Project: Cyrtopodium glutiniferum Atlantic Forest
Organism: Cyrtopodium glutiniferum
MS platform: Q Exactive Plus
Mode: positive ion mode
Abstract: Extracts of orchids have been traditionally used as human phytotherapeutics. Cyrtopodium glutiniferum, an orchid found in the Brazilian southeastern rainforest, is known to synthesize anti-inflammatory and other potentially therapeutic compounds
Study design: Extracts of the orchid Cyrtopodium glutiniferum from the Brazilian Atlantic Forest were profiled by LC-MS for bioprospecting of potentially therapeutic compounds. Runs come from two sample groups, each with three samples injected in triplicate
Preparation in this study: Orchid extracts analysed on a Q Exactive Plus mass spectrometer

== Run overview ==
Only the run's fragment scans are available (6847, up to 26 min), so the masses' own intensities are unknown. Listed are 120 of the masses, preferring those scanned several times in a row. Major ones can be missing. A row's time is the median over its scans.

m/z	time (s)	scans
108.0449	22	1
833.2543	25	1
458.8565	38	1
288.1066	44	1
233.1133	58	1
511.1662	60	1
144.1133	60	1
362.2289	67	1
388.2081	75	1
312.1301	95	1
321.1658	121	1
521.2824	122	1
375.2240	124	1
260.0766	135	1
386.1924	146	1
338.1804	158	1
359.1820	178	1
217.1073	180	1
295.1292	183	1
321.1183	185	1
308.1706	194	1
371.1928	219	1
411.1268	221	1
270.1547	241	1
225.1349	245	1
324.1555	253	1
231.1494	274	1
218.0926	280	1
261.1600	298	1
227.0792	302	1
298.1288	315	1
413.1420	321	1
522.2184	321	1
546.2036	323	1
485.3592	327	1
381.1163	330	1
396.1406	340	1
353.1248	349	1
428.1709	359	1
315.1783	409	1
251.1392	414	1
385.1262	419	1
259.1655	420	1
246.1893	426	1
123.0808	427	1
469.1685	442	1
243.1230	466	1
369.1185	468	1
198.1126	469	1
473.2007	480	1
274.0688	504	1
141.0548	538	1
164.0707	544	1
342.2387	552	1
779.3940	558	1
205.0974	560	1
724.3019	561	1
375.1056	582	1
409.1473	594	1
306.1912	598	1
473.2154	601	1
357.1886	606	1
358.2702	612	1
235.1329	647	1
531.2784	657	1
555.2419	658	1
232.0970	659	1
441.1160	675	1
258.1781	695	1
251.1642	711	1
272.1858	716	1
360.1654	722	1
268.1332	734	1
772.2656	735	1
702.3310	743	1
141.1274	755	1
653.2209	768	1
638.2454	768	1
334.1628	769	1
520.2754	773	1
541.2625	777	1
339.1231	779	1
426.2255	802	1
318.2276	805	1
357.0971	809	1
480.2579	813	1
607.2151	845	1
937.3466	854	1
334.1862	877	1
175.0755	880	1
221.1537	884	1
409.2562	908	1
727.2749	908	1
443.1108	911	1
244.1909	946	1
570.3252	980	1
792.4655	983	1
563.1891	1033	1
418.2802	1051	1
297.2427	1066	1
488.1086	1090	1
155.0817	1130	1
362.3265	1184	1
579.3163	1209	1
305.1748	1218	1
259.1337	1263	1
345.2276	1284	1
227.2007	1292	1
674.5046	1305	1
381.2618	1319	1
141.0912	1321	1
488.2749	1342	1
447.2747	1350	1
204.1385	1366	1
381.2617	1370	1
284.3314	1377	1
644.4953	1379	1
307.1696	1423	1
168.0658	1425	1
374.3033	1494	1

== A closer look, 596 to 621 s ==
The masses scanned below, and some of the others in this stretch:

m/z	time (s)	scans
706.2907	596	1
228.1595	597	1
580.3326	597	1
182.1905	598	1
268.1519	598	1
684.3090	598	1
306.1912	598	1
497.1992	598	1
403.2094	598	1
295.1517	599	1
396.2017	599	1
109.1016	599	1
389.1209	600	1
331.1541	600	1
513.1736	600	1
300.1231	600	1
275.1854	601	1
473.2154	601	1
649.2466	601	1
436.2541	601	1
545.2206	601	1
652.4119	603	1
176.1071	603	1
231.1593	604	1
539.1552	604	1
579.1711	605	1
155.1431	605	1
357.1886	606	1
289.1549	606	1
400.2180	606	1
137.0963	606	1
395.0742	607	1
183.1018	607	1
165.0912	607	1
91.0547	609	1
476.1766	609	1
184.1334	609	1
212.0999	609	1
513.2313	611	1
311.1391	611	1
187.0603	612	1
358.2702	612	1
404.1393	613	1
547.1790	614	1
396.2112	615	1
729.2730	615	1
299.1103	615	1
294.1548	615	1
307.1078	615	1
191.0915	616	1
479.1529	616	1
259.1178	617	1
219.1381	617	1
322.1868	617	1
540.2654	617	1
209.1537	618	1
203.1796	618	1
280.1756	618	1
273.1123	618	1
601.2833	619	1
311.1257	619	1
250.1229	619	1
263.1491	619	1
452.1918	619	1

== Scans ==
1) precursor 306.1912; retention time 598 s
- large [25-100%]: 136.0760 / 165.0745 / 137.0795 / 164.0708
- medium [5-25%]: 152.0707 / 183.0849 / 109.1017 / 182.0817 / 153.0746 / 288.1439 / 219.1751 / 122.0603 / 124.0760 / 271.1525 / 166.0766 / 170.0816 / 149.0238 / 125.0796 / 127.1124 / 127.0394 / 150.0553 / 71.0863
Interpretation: Tentative composition C14H28NO6+.

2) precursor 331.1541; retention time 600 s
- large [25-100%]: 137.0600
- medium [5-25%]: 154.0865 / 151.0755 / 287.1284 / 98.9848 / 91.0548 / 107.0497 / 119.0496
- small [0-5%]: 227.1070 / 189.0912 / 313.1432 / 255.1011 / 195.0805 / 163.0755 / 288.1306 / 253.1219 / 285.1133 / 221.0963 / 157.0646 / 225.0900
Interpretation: Ion C19H23O5+, likely [M+H]+ of C19H22O5; structure open. (p = 0.82).
Assigned peaks: m/z 91.0548 C7H7+; m/z 107.0497 C7H7O+; m/z 119.0496 C8H7O+; m/z 137.0600 C8H9O2+; m/z 151.0755 C9H11O2+; m/z 189.0912 C12H13O2+; m/z 227.1070 C15H15O2+; m/z 287.1284 C17H19O4+

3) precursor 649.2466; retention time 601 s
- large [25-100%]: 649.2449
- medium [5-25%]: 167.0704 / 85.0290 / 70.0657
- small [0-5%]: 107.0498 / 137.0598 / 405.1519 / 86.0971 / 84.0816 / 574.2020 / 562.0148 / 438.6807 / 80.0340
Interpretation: Low-mass fragments fit 107.0498 C7H7O+, 86.0971 C5H12N+, 85.0290 C4H5O2+, 84.0816 C5H10N+, 70.0657 C4H8N+. Commonly read as 86.0971 (leucine or isoleucine immonium), 84.0816 (lysine or pipecolate immonium), 70.0657 (proline immonium), though other structures fit.

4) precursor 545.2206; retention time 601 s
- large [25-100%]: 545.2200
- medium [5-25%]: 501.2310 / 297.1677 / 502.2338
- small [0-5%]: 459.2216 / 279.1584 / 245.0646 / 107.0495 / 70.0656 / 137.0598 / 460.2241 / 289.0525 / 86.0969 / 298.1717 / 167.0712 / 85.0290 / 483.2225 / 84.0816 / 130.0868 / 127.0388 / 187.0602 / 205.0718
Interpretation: Ion C23H38NaO13+, likely [M+Na]+ of C23H38O13; structure open.

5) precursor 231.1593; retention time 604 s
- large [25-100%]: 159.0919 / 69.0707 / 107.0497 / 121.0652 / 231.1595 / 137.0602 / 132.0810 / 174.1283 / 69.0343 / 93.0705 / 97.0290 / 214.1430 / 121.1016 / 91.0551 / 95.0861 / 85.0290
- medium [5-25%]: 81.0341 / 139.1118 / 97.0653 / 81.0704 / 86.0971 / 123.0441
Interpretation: Low-mass fragments fit 174.1283 C12H16N+, 159.0919 C10H11N2+, 132.0810 C9H10N+, 97.0653 C6H9O+, 95.0861 C7H11+, 86.0971 C5H12N+, 85.0290 C4H5O2+, 81.0704 C6H9+. Commonly read as 159.0919 (tryptophan immonium), 86.0971 (leucine or isoleucine immonium), though other structures fit.

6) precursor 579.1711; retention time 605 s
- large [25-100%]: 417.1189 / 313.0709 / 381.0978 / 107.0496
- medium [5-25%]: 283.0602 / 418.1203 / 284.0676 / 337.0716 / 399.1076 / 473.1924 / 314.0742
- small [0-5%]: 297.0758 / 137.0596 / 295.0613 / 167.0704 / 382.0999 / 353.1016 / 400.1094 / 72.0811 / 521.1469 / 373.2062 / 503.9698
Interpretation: Likely CC1OC(Oc2cc(O)c3c(=O)cc(-c4ccc(O)cc4)oc3c2C2OC(CO)C(O)C(O)C2O)C(O)C(O)C1O or a close isomer (C27H30O14, [M+H]+). (p = 0.89). Class: Flavonoids.
Assigned peaks: m/z 107.0496 C7H7O+; m/z 137.0596 C8H9O2+; m/z 167.0704 C9H11O3+; m/z 295.0613 C17H11O5+; m/z 337.0716 C19H13O6+; m/z 381.0978 C21H17O7+; m/z 417.1189 C21H21O9+

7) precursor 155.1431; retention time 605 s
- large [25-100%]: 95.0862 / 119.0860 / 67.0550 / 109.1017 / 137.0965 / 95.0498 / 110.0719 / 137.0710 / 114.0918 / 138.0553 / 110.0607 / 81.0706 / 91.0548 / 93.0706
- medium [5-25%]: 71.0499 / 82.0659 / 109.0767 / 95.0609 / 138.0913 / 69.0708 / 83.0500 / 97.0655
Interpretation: Mass differences fit C2H6O to 109.1017. Low-mass fragments fit 109.1017 C8H13+, 97.0655 C6H9O+, 95.0862 C7H11+, 82.0659 C5H8N+, 81.0706 C6H9+, 71.0499 C4H7O+.

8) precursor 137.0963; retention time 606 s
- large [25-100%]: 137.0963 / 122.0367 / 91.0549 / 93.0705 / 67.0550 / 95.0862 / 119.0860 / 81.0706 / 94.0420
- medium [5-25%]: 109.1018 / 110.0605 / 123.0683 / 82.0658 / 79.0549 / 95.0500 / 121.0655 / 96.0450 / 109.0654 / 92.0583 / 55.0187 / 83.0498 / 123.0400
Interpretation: Composition C9H13O+; not identified further. (p = 1.00).
Assigned peaks: m/z 55.0187 C3H3O+; m/z 67.0550 C5H7+; m/z 79.0549 C6H7+; m/z 81.0706 C6H9+; m/z 83.0498 C5H7O+; m/z 91.0549 C7H7+; m/z 93.0705 C7H9+; m/z 94.0420 C6H6O+•; m/z 95.0500 C6H7O+; m/z 95.0862 C7H11+; m/z 109.0654 C7H9O+; m/z 109.1018 C8H13+; m/z 119.0860 C9H11+; m/z 121.0655 C8H9O+; m/z 137.0963 C9H13O+ precursor

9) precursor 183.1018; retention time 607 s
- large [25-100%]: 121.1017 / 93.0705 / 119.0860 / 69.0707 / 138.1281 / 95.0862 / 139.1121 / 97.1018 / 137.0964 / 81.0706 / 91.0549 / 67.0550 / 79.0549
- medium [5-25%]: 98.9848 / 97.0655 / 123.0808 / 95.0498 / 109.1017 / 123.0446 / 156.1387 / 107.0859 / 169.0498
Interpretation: Ion C10H15O3+, likely [M+H]+ of C10H14O3; structure open. (p = 0.84).
Assigned peaks: m/z 67.0550 C5H7+; m/z 69.0707 C5H9+; m/z 79.0549 C6H7+; m/z 81.0706 C6H9+; m/z 91.0549 C7H7+; m/z 93.0705 C7H9+; m/z 95.0498 C6H7O+; m/z 95.0862 C7H11+; m/z 97.0655 C6H9O+; m/z 97.1018 C7H13+; m/z 107.0859 C8H11+; m/z 109.1017 C8H13+; m/z 119.0860 C9H11+; m/z 121.1017 C9H13+; m/z 123.0446 C7H7O2+; m/z 123.0808 C8H11O+; m/z 137.0964 C9H13O+; m/z 139.1121 C9H15O+

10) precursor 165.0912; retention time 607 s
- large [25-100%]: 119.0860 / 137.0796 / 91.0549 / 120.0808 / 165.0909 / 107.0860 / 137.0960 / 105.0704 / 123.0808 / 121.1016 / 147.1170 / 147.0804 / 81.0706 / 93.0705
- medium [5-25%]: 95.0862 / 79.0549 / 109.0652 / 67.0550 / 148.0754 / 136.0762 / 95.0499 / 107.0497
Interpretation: Elutes with scan 9, and the two masses fit one molecule, C10H14O3, as [M+H]+ there and [M+H-H2O]+ here. Going by this scan only: Mass differences fit CO to 137.0960, C2H2O to 123.0808, CH2O2 to 119.0860, C2H4O2 to 105.0704. Low-mass fragments fit 136.0762 C8H10NO+, 123.0808 C8H11O+, 121.1016 C9H13+, 120.0808 C8H10N+, 119.0860 C9H11+, 109.0652 C7H9O+, 107.0860 C8H11+, 107.0497 C7H7O+, 105.0704 C8H9+, 95.0862 C7H11+, 95.0499 C6H7O+, 93.0705 C7H9+, 91.0549 C7H7+, 81.0706 C6H9+, 79.0549 C6H7+, 67.0550 C5H7+. Commonly read as 136.0762 (tyrosine immonium), 120.0808 (phenylalanine immonium), 91.0549 (benzyl or tropylium), though other structures fit.

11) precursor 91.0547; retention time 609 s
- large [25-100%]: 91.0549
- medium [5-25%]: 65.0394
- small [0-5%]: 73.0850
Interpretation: Tentative composition C7H7+. (p = 0.77).
Assigned peaks: m/z 65.0394 C5H5+; m/z 91.0549 C7H7+ precursor

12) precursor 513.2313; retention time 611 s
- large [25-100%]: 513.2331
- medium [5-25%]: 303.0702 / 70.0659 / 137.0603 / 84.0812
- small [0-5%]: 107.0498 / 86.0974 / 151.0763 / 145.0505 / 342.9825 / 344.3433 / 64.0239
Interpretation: Low-mass fragments fit 151.0763 C9H11O2+, 145.0505 C6H9O4+, 137.0603 C8H9O2+, 107.0498 C7H7O+, 84.0812 C5H10N+, 70.0659 C4H8N+. Commonly read as 84.0812 (lysine or pipecolate immonium), 70.0659 (proline immonium), though other structures fit.

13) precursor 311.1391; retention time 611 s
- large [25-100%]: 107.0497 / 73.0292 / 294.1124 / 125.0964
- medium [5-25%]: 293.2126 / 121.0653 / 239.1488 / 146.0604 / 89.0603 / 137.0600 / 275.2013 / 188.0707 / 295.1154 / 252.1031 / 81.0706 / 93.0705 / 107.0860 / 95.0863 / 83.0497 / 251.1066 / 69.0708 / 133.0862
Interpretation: Tentative composition C18H19N2O3+. (p = 0.51).
Possible structures for C18H18N2O3 [M+H]+ (probability): O=C(O)C(Cc1c[nH]c2ccccc12)NCc1ccc(O)cc1, p=14%; something else, p=86%
Assigned peaks: m/z 69.0708 C5H9+; m/z 73.0292 C3H5O2+; m/z 81.0706 C6H9+; m/z 83.0497 C5H7O+; m/z 93.0705 C7H9+; m/z 95.0863 C7H11+; m/z 107.0497 C7H7O+; m/z 107.0860 C8H11+; m/z 121.0653 C8H9O+; m/z 125.0964 C8H13O+; m/z 137.0600 C8H9O2+; m/z 146.0604 C9H8NO+; m/z 188.0707 C11H10NO2+; m/z 252.1031 C16H14NO2+

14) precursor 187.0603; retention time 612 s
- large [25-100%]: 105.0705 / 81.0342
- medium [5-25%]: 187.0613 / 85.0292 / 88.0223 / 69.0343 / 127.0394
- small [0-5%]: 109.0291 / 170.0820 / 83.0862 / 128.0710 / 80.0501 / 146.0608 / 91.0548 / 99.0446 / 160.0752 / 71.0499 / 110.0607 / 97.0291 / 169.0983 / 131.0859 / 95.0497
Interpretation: Tentative composition C8H11O5+.

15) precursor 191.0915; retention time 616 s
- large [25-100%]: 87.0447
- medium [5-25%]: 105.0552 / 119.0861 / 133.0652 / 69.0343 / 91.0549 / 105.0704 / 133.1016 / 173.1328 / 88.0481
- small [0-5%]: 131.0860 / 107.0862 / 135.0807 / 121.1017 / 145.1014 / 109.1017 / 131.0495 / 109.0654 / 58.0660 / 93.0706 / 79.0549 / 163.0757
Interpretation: Ion C8H15O5+, likely [M+H]+ of C8H14O5; structure open. (p = 0.82).
Assigned peaks: m/z 69.0343 C4H5O+; m/z 87.0447 C4H7O2+; m/z 91.0549 C7H7+; m/z 105.0552 C4H9O3+

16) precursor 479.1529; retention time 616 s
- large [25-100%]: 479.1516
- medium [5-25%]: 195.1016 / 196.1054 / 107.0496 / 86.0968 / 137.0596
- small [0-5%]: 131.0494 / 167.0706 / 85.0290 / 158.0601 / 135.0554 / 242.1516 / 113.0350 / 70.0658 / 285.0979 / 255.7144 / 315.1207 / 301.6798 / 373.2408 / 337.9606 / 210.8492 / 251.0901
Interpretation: Low-mass fragments fit 131.0494 C9H7O+, 113.0350 C4H5N2O2+, 107.0496 C7H7O+, 86.0968 C5H12N+, 85.0290 C4H5O2+, 70.0658 C4H8N+. Commonly read as 86.0968 (leucine or isoleucine immonium), though other structures fit. Formula candidates: C19H23N6O9+ 0.13.

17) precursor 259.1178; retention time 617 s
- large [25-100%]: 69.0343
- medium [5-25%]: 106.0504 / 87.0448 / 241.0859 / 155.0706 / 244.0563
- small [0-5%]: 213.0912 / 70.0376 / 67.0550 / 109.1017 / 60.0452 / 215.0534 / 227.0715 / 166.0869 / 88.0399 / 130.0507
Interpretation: Tentative composition C12H19O6+. (p = 0.64).
Possible structures for C12H18O6 [M+H]+ (probability): CC=CC(=O)OCC(O)C(O)COC(=O)C=CC, p=20%; C=C(C)C(=O)OCC(O)C(O)COC(=O)C(=C)C, p=6%; something else, p=74%
Assigned peaks: m/z 67.0550 C5H7+; m/z 69.0343 C4H5O+; m/z 87.0448 C4H7O2+; m/z 109.1017 C8H13+; m/z 155.0706 C8H11O3+

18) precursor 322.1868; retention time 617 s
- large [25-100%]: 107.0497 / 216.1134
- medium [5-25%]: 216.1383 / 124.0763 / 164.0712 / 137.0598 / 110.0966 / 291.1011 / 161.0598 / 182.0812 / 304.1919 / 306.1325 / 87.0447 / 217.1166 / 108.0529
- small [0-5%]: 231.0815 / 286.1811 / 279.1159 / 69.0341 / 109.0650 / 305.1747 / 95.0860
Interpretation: Tentative composition C14H28NO7+. Another ion of the same compound would help confirm this. (p = 0.53).
Assigned peaks: m/z 87.0447 C4H7O2+; m/z 107.0497 C7H7O+; m/z 110.0966 C7H12N+; m/z 124.0763 C7H10NO+; m/z 137.0598 C8H9O2+; m/z 161.0598 C10H9O2+; m/z 164.0712 C9H10NO2+

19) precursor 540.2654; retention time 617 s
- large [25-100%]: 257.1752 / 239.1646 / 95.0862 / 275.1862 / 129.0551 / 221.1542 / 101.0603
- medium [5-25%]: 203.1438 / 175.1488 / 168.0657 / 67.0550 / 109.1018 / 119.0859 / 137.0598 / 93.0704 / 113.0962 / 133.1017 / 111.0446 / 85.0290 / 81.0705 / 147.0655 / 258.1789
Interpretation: Tentative composition C23H42NO13+. (p = 0.59).
Assigned peaks: m/z 67.0550 C5H7+; m/z 81.0705 C6H9+; m/z 85.0290 C4H5O2+; m/z 93.0704 C7H9+; m/z 95.0862 C7H11+; m/z 101.0603 C5H9O2+; m/z 109.1018 C8H13+; m/z 111.0446 C6H7O2+; m/z 113.0962 C7H13O+; m/z 119.0859 C9H11+; m/z 129.0551 C6H9O3+; m/z 133.1017 C10H13+; m/z 137.0598 C8H9O2+; m/z 147.0655 C6H11O4+; m/z 168.0657 C8H10NO3+; m/z 175.1488 C13H19+; m/z 203.1438 C14H19O+; m/z 221.1542 C14H21O2+; m/z 239.1646 C14H23O3+; m/z 257.1752 C14H25O4+; m/z 275.1862 C14H27O5+

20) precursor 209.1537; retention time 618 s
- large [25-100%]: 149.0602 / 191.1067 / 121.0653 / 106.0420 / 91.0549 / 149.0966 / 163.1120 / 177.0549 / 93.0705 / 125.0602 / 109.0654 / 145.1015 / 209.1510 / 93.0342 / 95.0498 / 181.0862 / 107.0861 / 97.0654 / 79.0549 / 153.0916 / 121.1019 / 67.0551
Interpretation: Composition C13H21O2+; not identified further. May be an in-source fragment. (p = 1.00).
Assigned peaks: m/z 67.0551 C5H7+; m/z 79.0549 C6H7+; m/z 91.0549 C7H7+; m/z 93.0342 C6H5O+; m/z 93.0705 C7H9+; m/z 95.0498 C6H7O+; m/z 97.0654 C6H9O+; m/z 106.0420 C7H6O+•; m/z 107.0861 C8H11+; m/z 109.0654 C7H9O+; m/z 121.0653 C8H9O+; m/z 121.1019 C9H13+; m/z 125.0602 C7H9O2+; m/z 145.1015 C11H13+; m/z 149.0966 C10H13O+; m/z 153.0916 C9H13O2+; m/z 163.1120 C11H15O+

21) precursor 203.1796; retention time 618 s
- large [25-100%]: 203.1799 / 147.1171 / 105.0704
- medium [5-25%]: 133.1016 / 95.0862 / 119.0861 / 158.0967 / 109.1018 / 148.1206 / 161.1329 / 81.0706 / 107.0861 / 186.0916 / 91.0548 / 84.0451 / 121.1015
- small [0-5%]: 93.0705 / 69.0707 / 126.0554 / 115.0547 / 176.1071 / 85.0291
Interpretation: Composition C15H23+; not identified further. (p = 1.00).
Assigned peaks: m/z 69.0707 C5H9+; m/z 81.0706 C6H9+; m/z 91.0548 C7H7+; m/z 93.0705 C7H9+; m/z 95.0862 C7H11+; m/z 105.0704 C8H9+; m/z 107.0861 C8H11+; m/z 109.1018 C8H13+; m/z 119.0861 C9H11+; m/z 121.1015 C9H13+; m/z 133.1016 C10H13+; m/z 147.1171 C11H15+; m/z 161.1329 C12H17+; m/z 203.1799 C15H23+ precursor

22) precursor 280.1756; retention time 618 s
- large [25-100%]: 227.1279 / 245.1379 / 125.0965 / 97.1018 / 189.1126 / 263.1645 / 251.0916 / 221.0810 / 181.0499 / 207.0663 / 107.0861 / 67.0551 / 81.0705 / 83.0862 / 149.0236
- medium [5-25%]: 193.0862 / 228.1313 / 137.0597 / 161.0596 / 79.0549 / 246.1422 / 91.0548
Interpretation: A weak lead: MG 9:1;O2, C12H22O6, [M+NH4]+. (p = 0.51).
Assigned peaks: m/z 67.0551 C5H7+; m/z 79.0549 C6H7+; m/z 81.0705 C6H9+; m/z 83.0862 C6H11+; m/z 91.0548 C7H7+; m/z 97.1018 C7H13+; m/z 107.0861 C8H11+; m/z 125.0965 C8H13O+; m/z 137.0597 C8H9O2+; m/z 189.1126 C9H17O4+; m/z 227.1279 C12H19O4+

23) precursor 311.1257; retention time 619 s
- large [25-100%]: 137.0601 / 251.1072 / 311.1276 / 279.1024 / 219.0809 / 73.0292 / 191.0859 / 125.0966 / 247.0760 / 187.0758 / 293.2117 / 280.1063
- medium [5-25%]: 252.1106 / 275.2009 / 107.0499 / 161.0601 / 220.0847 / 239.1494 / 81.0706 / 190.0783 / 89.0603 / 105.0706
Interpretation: Low-mass fragments fit 125.0966 C8H13O+, 107.0499 C7H7O+, 105.0706 C8H9+, 89.0603 C4H9O2+, 81.0706 C6H9+, 73.0292 C3H5O2+.

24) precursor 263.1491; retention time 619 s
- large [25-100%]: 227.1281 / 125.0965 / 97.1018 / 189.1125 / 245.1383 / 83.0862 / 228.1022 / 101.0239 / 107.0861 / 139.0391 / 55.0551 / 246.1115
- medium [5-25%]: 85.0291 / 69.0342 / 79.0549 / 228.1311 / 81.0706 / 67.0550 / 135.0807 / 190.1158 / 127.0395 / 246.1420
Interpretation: Elutes with scan 22, and the two masses fit one molecule, C12H22O6, as [M+NH4]+ there and [M+H]+ here. Tentative: MG 9:1;O2 (C12H22O6, [M+H]+).
Assigned peaks: m/z 55.0551 C4H7+; m/z 67.0550 C5H7+; m/z 69.0342 C4H5O+; m/z 79.0549 C6H7+; m/z 81.0706 C6H9+; m/z 83.0862 C6H11+; m/z 97.1018 C7H13+; m/z 107.0861 C8H11+; m/z 125.0965 C8H13O+; m/z 135.0807 C9H11O+; m/z 189.1125 C9H17O4+; m/z 227.1281 C12H19O4+

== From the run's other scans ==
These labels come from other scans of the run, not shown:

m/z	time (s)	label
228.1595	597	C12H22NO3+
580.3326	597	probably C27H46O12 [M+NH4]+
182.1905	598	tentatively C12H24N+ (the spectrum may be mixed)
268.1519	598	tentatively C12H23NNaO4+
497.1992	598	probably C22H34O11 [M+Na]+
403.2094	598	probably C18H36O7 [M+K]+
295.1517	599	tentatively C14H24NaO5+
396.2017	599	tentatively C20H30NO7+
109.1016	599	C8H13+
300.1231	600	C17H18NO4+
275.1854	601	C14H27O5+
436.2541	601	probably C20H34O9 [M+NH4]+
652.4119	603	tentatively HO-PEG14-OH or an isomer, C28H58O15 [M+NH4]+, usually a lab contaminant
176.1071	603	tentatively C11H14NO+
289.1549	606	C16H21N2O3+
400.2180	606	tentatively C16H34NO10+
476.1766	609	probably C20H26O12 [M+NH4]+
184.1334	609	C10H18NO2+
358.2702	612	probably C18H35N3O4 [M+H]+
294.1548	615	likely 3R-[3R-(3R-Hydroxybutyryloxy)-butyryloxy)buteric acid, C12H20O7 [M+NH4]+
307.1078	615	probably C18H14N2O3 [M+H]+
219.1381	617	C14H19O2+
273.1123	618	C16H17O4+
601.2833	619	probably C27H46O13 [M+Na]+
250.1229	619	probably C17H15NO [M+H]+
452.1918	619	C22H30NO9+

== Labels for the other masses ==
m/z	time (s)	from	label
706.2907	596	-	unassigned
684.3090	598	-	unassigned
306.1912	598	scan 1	tentatively C14H28NO6+
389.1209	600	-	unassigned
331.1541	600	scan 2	probably C19H22O5 [M+H]+
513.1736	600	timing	probably [M+K]+ of the molecule that gives 497.1992 (C22H34O11)
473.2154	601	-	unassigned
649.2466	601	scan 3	unassigned
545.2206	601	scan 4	probably C23H38O13 [M+Na]+
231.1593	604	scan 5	unassigned
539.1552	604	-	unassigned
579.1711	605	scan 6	likely CC1OC(Oc2cc(O)c3c(=O)cc(-c4ccc(O)cc4)oc3c2C2OC(CO)C(O)C(O)C2O)C(O)C(O)C1O or an isomer, C27H30O14 [M+H]+
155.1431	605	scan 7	unassigned
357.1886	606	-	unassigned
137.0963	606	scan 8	C9H13O+
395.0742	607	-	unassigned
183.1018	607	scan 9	probably C10H14O3 [M+H]+
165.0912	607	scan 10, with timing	probably [M+H-H2O]+ of the molecule that gives 183.1018 (C10H14O3)
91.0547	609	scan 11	tentatively C7H7+
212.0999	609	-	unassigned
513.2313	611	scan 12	unassigned
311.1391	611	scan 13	tentatively C18H19N2O3+
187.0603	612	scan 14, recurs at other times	tentatively C8H11O5+ (perhaps background, or a peak's tail)
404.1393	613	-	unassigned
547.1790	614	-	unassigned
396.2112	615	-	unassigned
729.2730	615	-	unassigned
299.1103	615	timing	probably [M+Na]+ of the molecule that gives 294.1548 (C12H20O7)
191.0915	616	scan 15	probably C8H14O5 [M+H]+
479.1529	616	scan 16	unassigned
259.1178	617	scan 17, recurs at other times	tentatively C12H19O6+ (perhaps background, or a peak's tail)
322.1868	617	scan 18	tentatively C14H28NO7+
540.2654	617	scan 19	tentatively C23H42NO13+
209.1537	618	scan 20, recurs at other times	C13H21O2+ (perhaps background, or a peak's tail)
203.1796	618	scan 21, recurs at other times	C15H23+ (perhaps background, or a peak's tail)
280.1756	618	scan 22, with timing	probably [M+NH4]+ of the molecule that gives 263.1491 (tentatively MG 9:1;O2 or an isomer)
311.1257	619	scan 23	unassigned
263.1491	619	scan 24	tentatively MG 9:1;O2 or an isomer, C12H22O6 [M+H]+

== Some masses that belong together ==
- At 598 s, 2 masses probably come from one molecule, C22H34O11: 497.1992 [M+Na]+ and 513.1736 [M+K]+.
- At 607 s, 2 masses probably come from one molecule, C10H14O3: 183.1018 [M+H]+ and 165.0912 [M+H-H2O]+.
- At 615 s, 2 masses probably come from one molecule, likely 3R-[3R-(3R-Hydroxybutyryloxy)-butyryloxy)buteric acid (C12H20O7): 294.1548 [M+NH4]+ and 299.1103 [M+Na]+.
- At 619 s, 2 masses probably come from one molecule, tentatively MG 9:1;O2 or an isomer (C12H22O6): 263.1491 [M+H]+ and 280.1756 [M+NH4]+.